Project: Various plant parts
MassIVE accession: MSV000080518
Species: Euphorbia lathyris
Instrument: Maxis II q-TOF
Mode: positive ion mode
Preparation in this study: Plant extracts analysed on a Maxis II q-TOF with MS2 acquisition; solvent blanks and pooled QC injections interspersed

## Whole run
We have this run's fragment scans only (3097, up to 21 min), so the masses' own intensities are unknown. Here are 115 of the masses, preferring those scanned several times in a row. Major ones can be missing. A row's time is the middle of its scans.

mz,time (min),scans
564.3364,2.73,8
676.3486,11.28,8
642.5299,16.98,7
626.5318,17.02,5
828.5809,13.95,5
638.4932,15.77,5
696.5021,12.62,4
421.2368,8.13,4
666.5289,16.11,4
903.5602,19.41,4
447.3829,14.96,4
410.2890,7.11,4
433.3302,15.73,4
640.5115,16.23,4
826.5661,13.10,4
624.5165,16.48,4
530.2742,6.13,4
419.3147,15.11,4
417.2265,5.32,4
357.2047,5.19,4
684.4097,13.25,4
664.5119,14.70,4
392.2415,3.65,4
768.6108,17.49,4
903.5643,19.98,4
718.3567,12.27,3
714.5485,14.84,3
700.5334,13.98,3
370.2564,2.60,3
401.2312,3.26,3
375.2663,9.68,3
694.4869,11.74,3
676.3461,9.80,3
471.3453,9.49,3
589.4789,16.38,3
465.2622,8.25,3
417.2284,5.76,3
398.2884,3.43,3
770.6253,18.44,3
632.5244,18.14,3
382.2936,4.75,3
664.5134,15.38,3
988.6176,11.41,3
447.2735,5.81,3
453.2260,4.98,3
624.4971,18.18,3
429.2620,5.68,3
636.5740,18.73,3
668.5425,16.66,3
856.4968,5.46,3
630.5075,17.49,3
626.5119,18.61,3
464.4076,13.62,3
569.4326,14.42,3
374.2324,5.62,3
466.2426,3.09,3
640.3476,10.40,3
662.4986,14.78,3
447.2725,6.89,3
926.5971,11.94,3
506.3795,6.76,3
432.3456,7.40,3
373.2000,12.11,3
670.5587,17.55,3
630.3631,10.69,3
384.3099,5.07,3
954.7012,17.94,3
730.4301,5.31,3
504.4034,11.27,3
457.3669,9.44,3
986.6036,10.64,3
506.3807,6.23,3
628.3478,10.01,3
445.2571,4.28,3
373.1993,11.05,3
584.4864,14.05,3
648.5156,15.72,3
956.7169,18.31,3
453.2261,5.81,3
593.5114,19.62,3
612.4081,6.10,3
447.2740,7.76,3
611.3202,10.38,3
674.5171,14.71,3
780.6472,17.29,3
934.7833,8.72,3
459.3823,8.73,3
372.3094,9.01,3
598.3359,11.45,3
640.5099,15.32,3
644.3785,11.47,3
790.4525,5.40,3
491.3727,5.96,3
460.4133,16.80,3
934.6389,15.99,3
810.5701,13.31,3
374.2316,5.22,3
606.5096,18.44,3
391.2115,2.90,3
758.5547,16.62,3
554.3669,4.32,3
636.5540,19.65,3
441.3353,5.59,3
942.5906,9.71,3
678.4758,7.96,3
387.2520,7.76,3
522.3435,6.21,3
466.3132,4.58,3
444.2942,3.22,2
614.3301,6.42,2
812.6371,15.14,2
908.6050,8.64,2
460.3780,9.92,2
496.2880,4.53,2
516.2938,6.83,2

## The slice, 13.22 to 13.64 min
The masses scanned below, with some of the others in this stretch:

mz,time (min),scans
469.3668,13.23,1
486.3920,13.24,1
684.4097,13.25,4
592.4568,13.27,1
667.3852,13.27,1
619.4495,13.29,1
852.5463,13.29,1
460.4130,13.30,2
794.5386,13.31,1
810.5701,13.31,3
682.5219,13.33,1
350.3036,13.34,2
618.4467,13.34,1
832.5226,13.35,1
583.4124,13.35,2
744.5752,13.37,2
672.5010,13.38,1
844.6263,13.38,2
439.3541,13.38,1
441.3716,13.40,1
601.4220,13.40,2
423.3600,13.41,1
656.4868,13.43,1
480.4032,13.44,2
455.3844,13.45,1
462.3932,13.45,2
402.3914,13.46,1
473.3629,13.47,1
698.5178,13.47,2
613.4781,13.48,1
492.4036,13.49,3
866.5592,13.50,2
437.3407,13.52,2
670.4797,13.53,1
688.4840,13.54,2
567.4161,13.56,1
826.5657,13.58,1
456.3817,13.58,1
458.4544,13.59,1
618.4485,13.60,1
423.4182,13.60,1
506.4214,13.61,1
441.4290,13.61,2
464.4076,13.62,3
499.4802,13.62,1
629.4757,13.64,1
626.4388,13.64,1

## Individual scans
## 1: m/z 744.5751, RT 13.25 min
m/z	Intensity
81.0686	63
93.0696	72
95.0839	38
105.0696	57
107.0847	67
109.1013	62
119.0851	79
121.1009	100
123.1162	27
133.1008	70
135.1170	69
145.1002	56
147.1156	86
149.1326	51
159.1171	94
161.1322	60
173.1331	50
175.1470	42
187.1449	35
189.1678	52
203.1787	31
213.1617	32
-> Best ion formula, uncertain: C45H78NO7+. Estimated probability 0.67.
Annotated peaks: 213.1617 C16H21+; 203.1787 C15H23+; 175.1470 C13H19+; 147.1156 C11H15+; 145.1002 C11H13+; 135.1170 C10H15+; 123.1162 C9H15+; 119.0851 C9H11+; 109.1013 C8H13+; 107.0847 C8H11+; 105.0696 C8H9+; 95.0839 C7H11+; 93.0696 C7H9+; 81.0686 C6H9+

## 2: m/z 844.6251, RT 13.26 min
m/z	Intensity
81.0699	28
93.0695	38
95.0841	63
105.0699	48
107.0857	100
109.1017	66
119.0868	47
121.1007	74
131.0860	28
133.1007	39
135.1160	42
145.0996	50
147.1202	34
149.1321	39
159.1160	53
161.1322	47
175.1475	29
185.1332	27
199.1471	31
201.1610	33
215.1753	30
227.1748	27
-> By mass alone: 159.1160 C12H15+, 145.0996 C11H13+, 135.1160 C10H15+, 107.0857 C8H11+, 105.0699 C8H9+, 93.0695 C7H9+, 81.0699 C6H9+. No formula scored well. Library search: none.

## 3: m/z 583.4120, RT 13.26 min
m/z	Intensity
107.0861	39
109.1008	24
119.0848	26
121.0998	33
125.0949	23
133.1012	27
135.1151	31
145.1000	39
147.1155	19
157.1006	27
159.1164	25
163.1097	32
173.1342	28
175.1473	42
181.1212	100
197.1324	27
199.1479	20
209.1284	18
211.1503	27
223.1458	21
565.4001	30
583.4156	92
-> Best ion formula, uncertain: C40H55O3+. A better scan would help confirm this. Estimated probability 0.76.
Annotated peaks: 583.4156 C40H55O3+ precursor; 565.4001 C40H53O2+ (loss of H2O); 223.1458 C17H19+; 199.1479 C15H19+; 197.1324 C15H17+; 181.1212 C11H17O2+; 175.1473 C13H19+; 163.1097 C11H15O+; 159.1164 C12H15+; 157.1006 C12H13+; 147.1155 C11H15+; 145.1000 C11H13+; 135.1151 C10H15+; 125.0949 C8H13O+; 119.0848 C9H11+; 109.1008 C8H13+
Structure candidates, most likely first: 0.12 fritschiellaxanthin, CC(C=CC=C(C)C=CC1=C(C)C(=O)C(O)CC1(C)C)=CC=CC=C(C)C=CC=C(C)C=CC1C(C)=CC(O)CC1(C)C as [M+H]+; 0.04 violaxanthin, CC(C=CC=C(C)C=CC12OC1(C)CC(O)CC2(C)C)=CC=CC=C(C)C=CC=C(C)C=CC12OC1(C)CC(O)CC2(C)C as [M+H-H2O]+; 0.03 Capsanthone, CC(C=CC=C(C)C=CC(=O)C1(C)CC(=O)CC1(C)C)=CC=CC=C(C)C=CC=C(C)C=CC1=C(C)CC(O)CC1(C)C as [M+H]+; 0.81 other

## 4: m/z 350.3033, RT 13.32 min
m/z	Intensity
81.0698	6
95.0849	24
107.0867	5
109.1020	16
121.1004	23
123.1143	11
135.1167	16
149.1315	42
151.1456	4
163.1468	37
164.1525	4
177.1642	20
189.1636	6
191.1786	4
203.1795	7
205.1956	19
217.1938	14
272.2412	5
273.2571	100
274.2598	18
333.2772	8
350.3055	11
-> C22H40NO2+; most likely C22H36O2 as [M+NH4]+. No structure assigned. Estimated probability 0.92.
Annotated peaks: 350.3055 C22H40NO2+ precursor; 333.2772 C22H37O2+ (loss of NH3); 273.2571 C20H33+ (loss of C2H7NO2); 217.1938 C16H25+ (loss of C6H15NO2); 203.1795 C15H23+ (loss of C7H17NO2); 191.1786 C14H23+ (loss of C8H17NO2); 189.1636 C14H21+ (loss of C8H19NO2); 163.1468 C12H19+ (loss of C10H21NO2); 135.1167 C10H15+; 95.0849 C7H11+; 81.0698 C6H9+

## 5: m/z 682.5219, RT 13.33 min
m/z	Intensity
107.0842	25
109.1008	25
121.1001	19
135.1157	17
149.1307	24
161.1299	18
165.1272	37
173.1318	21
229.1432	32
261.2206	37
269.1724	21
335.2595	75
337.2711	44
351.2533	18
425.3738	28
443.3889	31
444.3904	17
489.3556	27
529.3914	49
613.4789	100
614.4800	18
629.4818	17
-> Best ion formula, uncertain: C39H72NO8+. Estimated probability 0.89.
Annotated peaks: 337.2711 C21H37O3+; 335.2595 C24H33N+•; 269.1724 C15H25O4+; 261.2206 C18H29O+; 229.1432 C12H21O4+; 173.1318 C13H17+; 165.1272 C11H17O+; 135.1157 C10H15+; 109.1008 C8H13+; 107.0842 C8H11+

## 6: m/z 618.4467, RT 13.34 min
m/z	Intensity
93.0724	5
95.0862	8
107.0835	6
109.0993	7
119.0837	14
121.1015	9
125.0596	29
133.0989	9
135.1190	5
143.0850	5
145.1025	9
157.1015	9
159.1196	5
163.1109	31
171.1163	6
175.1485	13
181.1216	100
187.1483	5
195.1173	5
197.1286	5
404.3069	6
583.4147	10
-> Best ion formula, uncertain: C40H60NO4+. A better scan would help confirm this. Estimated probability 0.81.
Annotated peaks: 583.4147 C40H55O3+ (loss of H2O + NH3); 181.1216 C11H17O2+; 171.1163 C13H15+; 163.1109 C11H15O+; 143.0850 C11H11+; 125.0596 C7H9O2+

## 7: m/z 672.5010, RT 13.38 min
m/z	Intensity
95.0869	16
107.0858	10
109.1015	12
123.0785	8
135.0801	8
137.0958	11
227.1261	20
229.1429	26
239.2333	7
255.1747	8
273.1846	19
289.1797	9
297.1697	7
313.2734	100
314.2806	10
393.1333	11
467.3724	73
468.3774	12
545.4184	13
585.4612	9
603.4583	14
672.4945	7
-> By mass alone: 137.0958 C9H13O+, 135.0801 C9H11O+, 109.1015 C8H13+, 107.0858 C8H11+. No formula scored well. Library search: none.

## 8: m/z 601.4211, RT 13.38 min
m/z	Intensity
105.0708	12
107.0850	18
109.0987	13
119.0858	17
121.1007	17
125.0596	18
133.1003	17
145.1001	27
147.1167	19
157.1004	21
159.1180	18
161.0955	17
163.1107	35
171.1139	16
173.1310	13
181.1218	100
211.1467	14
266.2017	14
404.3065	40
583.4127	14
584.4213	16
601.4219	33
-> Composition C40H57O4+; not identified further. Estimated probability 1.00.
Annotated peaks: 601.4219 C40H57O4+ precursor; 584.4213 C40H56O3+•; 583.4127 C40H55O3+ (loss of H2O); 404.3065 C29H40O+•; 266.2017 C20H26+•; 211.1467 C16H19+; 181.1218 C11H17O2+; 173.1310 C13H17+; 163.1107 C11H15O+; 161.0955 C11H13O+; 157.1004 C12H13+; 147.1167 C11H15+; 145.1001 C11H13+; 125.0596 C7H9O2+; 119.0858 C9H11+; 107.0850 C8H11+

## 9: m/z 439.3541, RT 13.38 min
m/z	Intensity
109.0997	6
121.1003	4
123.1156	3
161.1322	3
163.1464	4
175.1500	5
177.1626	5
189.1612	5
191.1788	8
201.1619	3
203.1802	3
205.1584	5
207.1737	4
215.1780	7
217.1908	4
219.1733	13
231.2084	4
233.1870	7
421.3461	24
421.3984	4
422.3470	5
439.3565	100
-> Composition C30H47O2+; not identified further. Estimated probability 0.99.
Annotated peaks: 439.3565 C30H47O2+ precursor; 421.3461 C30H45O+ (loss of H2O); 231.2084 C17H27+; 219.1733 C15H23O+; 215.1780 C16H23+; 207.1737 C14H23O+; 205.1584 C14H21O+; 201.1619 C15H21+; 191.1788 C14H23+; 177.1626 C13H21+; 163.1464 C12H19+; 123.1156 C9H15+; 109.0997 C8H13+

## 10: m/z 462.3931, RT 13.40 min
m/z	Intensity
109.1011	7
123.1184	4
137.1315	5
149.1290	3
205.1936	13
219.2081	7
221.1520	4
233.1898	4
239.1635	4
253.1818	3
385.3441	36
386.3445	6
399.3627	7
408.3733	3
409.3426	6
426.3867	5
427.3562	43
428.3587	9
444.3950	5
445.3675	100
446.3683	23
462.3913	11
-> C29H52NO3+; most likely C29H48O3 as [M+NH4]+. No structure assigned. Estimated probability 0.98.
Annotated peaks: 462.3913 C29H52NO3+ precursor; 445.3675 C29H49O3+ (loss of NH3); 427.3562 C29H47O2+ (loss of H2O + NH3); 409.3426 C29H45O+ (loss of 2 H2O + NH3); 385.3441 C27H45O+ (loss of C2H7NO2); 221.1520 C14H21O2+; 219.2081 C16H27+; 205.1936 C15H25+; 137.1315 C10H17+; 109.1011 C8H13+

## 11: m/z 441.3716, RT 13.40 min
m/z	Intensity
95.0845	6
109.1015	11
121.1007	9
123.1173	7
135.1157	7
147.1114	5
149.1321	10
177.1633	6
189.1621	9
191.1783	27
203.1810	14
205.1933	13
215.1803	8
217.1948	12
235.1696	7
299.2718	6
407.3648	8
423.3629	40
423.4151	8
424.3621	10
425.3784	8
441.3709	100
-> Composition C30H49O2+; not identified further.

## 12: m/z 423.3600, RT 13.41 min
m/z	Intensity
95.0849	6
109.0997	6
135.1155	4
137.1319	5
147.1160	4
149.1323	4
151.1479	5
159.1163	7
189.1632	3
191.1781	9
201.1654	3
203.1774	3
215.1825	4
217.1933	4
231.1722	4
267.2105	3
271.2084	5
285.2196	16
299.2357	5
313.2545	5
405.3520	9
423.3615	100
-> Composition C30H47O+; not identified further. Estimated probability 1.00.
Annotated peaks: 423.3615 C30H47O+ precursor; 405.3520 C30H45+ (loss of H2O); 299.2357 C21H31O+ (loss of C9H16); 285.2196 C20H29O+ (loss of C10H18); 267.2105 C20H27+ (loss of C10H20O); 231.1722 C16H23O+ (loss of C14H24); 217.1933 C16H25+; 203.1774 C15H23+; 191.1781 C14H23+; 189.1632 C14H21+; 159.1163 C12H15+; 151.1479 C11H19+; 147.1160 C11H15+; 137.1319 C10H17+; 135.1155 C10H15+; 109.0997 C8H13+; 95.0849 C7H11+

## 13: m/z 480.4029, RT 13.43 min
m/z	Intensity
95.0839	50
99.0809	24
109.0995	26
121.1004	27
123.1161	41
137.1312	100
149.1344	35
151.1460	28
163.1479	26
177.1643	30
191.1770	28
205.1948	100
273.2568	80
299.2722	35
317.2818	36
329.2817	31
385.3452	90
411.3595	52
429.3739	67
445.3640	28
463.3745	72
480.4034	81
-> Composition C29H54NO4+; not identified further. Estimated probability 1.00.
Annotated peaks: 480.4034 C29H54NO4+ precursor; 463.3745 C29H51O4+ (loss of NH3); 445.3640 C29H49O3+ (loss of H2O + NH3); 385.3452 C27H45O+; 317.2818 C22H37O+ (loss of C7H17NO3); 273.2568 C20H33+; 205.1948 C15H25+; 163.1479 C12H19+; 137.1312 C10H17+; 123.1161 C9H15+; 109.0995 C8H13+; 95.0839 C7H11+

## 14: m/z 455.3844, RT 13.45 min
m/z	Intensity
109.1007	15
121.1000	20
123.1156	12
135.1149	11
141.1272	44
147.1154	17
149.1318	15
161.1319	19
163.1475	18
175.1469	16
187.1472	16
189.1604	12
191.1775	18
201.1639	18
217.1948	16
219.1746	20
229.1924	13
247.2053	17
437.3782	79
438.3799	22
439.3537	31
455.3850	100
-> Composition C31H51O2+; not identified further. Estimated probability 0.99.
Annotated peaks: 455.3850 C31H51O2+ precursor; 439.3537 C30H47O2+ (loss of CH4); 247.2053 C17H27O+; 229.1924 C17H25+; 217.1948 C16H25+; 201.1639 C15H21+; 191.1775 C14H23+; 187.1472 C14H19+; 175.1469 C13H19+; 163.1475 C12H19+; 147.1154 C11H15+; 141.1272 C9H17O+; 123.1156 C9H15+; 109.1007 C8H13+

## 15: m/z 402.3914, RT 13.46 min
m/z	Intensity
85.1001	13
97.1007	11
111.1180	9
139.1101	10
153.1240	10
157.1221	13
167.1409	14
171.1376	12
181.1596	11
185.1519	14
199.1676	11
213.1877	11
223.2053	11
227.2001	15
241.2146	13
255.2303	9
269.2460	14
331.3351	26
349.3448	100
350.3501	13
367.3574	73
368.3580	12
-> [M+NH4]+ of C24H48O3; a weak lead is 10-hydroxytetracosanoic acid, CCCCCCCCCCCCCCC(O)CCCCCCCCC(=O)O or something close to it. Estimated probability 0.50. Class: Fatty Acyls.
Annotated peaks: 367.3574 C24H47O2+ (loss of H2O + NH3); 349.3448 C24H45O+ (loss of 2 H2O + NH3); 331.3351 C24H43+; 199.1676 C12H23O2+; 185.1519 C11H21O2+; 171.1376 C10H19O2+; 157.1221 C9H17O2+; 139.1101 C9H15O+; 97.1007 C7H13+; 85.1001 C6H13+

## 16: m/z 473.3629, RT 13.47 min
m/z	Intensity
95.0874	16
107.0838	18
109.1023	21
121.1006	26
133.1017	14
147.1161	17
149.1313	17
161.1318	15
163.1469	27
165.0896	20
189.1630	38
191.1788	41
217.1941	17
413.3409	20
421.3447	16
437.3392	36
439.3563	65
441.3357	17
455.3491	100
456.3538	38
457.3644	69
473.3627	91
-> Best ion formula, uncertain: C30H49O4+. This ion alone may not settle the call. Estimated probability 0.81.
Annotated peaks: 473.3627 C30H49O4+ precursor; 455.3491 C30H47O3+ (loss of H2O); 441.3357 C29H45O3+ (loss of CH4O); 437.3392 C30H45O2+ (loss of 2 H2O); 413.3409 C28H45O2+ (loss of C2H4O2); 217.1941 C16H25+; 191.1788 C14H23+; 189.1630 C14H21+; 165.0896 C10H13O2+; 163.1469 C12H19+; 147.1161 C11H15+

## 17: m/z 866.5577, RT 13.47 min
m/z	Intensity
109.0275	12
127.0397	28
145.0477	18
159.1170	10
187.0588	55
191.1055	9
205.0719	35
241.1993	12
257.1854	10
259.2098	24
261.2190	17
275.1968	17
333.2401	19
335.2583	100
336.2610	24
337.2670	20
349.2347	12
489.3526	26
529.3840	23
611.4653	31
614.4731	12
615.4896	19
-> By mass alone: 159.1170 C12H15+. No formula scored well. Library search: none.

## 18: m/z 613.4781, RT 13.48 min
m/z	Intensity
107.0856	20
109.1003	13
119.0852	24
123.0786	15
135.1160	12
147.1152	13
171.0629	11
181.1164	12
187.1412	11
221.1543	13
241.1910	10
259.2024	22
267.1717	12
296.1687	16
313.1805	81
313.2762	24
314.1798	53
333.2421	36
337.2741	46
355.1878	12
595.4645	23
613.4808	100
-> Losses from the precursor: H2O to 595.4645. By mass alone: 135.1160 C10H15+, 119.0852 C9H11+, 109.1003 C8H13+, 107.0856 C8H11+. No formula scored well. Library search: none.

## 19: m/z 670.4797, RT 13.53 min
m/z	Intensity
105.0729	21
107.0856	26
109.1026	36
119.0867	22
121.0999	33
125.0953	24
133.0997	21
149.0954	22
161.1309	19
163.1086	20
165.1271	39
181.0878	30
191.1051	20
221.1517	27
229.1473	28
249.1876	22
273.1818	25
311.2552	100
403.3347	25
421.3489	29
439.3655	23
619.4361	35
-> By mass alone: 165.1271 C11H17O+, 107.0856 C8H11+. No formula scored well. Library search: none.

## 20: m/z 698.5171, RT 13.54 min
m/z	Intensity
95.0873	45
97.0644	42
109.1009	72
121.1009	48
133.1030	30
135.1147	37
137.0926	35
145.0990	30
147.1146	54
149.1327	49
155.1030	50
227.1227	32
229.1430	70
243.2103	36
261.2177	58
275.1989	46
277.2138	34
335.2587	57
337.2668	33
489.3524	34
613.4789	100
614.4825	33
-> By mass alone: 109.1009 C8H13+. No formula scored well. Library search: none.

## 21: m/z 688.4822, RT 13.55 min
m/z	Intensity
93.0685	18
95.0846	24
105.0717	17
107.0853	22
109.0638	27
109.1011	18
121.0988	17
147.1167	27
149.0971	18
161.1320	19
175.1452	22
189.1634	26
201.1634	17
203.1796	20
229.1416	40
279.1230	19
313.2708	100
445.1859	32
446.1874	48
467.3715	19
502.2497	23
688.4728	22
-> By mass alone: 147.1167 C11H15+, 109.1011 C8H13+, 107.0853 C8H11+, 95.0846 C7H11+. No formula scored well. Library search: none.

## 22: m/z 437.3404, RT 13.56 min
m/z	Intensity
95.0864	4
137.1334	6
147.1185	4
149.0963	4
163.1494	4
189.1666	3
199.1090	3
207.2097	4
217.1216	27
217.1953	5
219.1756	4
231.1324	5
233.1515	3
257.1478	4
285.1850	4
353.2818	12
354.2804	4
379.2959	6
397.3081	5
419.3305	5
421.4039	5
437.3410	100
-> Composition C30H45O2+; not identified further. A better scan would help confirm this. Estimated probability 0.97.
Annotated peaks: 437.3410 C30H45O2+ precursor; 419.3305 C30H43O+ (loss of H2O); 397.3081 C27H41O2+ (loss of C3H4); 379.2959 C27H39O+ (loss of C3H6O); 353.2818 C25H37O+ (loss of C5H8O); 285.1850 C19H25O2+ (loss of C11H20); 233.1515 C15H21O2+; 217.1216 C14H17O2+; 207.2097 C15H27+; 149.0963 C10H13O+

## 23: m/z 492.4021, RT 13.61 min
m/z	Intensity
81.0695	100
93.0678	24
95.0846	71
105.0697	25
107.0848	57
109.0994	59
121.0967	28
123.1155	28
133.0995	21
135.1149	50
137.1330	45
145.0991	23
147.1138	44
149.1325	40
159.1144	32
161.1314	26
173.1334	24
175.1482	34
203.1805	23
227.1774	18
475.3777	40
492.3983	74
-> C30H54NO4+; most likely C30H50O4 as [M+NH4]+. No structure assigned. Estimated probability 0.78.
Annotated peaks: 492.3983 C30H54NO4+ precursor; 475.3777 C30H51O4+ (loss of NH3); 227.1774 C17H23+; 175.1482 C13H19+; 123.1155 C9H15+; 107.0848 C8H11+; 105.0697 C8H9+; 95.0846 C7H11+; 81.0695 C6H9+
Structure candidates for C30H50O4 [M+NH4]+, most likely first: 0.34 eichlerianic acid, C=C(C)C1CCC2(C)C(CCC3C(C4(C)CCC(C(C)(C)O)O4)CCC32C)C1(C)CCC(=O)O; 0.05 CC(C)=CCCC(C)=CCCC(C)=CCCC=C(C)CC=CC1(C)CCC(C(C)(C)OO)OO1; 0.05 C=C(C)C(=O)CCC(C)(O)C1CCC2(C)C1C(O)CC1C3(C)CCC(O)C(C)(C)C3CCC12C; 0.56 other

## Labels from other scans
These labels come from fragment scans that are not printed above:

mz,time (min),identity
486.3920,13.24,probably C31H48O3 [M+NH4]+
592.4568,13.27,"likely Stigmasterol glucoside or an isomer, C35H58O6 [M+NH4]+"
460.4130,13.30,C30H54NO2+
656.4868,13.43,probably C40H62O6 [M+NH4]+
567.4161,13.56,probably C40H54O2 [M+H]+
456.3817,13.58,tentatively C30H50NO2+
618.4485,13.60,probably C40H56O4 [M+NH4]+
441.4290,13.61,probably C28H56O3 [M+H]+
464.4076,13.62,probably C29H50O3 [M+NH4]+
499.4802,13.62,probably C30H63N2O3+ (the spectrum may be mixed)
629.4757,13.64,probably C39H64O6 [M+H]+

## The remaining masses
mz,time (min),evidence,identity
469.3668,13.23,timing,probably [M+H]+ of the molecule that gives 486.3920 (C31H48O3)
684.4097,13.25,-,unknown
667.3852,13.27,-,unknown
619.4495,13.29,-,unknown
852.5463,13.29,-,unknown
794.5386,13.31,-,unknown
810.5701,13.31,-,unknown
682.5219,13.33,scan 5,tentatively C39H72NO8+
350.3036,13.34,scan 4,probably C22H36O2 [M+NH4]+
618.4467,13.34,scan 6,tentatively C40H60NO4+
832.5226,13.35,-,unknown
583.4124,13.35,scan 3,tentatively C40H55O3+
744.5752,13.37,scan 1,tentatively C45H78NO7+
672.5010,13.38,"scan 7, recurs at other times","unknown (perhaps background, or a peak's tail)"
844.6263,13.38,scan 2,unknown
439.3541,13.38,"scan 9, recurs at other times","C30H47O2+ (perhaps background, or a peak's tail)"
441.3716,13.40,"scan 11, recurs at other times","probably C30H49O2+ (perhaps background, or a peak's tail)"
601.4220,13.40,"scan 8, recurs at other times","C40H57O4+ (perhaps background, or a peak's tail)"
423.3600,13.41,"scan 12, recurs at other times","C30H47O+ (perhaps background, or a peak's tail)"
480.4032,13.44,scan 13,C29H54NO4+
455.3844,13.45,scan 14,C31H51O2+
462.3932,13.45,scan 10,probably C29H48O3 [M+NH4]+
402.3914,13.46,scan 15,"tentatively 10-hydroxytetracosanoic acid or an isomer, C24H48O3 [M+NH4]+"
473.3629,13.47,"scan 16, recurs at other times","tentatively C30H49O4+ (perhaps background, or a peak's tail)"
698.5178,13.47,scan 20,unknown
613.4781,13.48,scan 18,unknown
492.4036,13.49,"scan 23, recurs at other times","probably C30H50O4 [M+NH4]+ (perhaps background, or a peak's tail)"
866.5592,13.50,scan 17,unknown
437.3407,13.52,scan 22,probably C30H45O2+
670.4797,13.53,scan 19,unknown
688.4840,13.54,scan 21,unknown
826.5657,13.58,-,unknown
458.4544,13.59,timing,probably [M+NH4]+ of the molecule that gives 441.4290 (C28H56O3)
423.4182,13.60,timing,probably [M+H-H2O]+ of the molecule that gives 441.4290 (C28H56O3)
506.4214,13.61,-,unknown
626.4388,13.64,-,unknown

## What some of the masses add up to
- At 13.24 min, 2 masses probably come from one molecule, C31H48O3: 486.3920 [M+NH4]+ and 469.3668 [M+H]+.
- At 13.61 min, 3 masses probably come from one molecule, C28H56O3: 441.4290 [M+H]+, 458.4544 [M+NH4]+ and 423.4182 [M+H-H2O]+.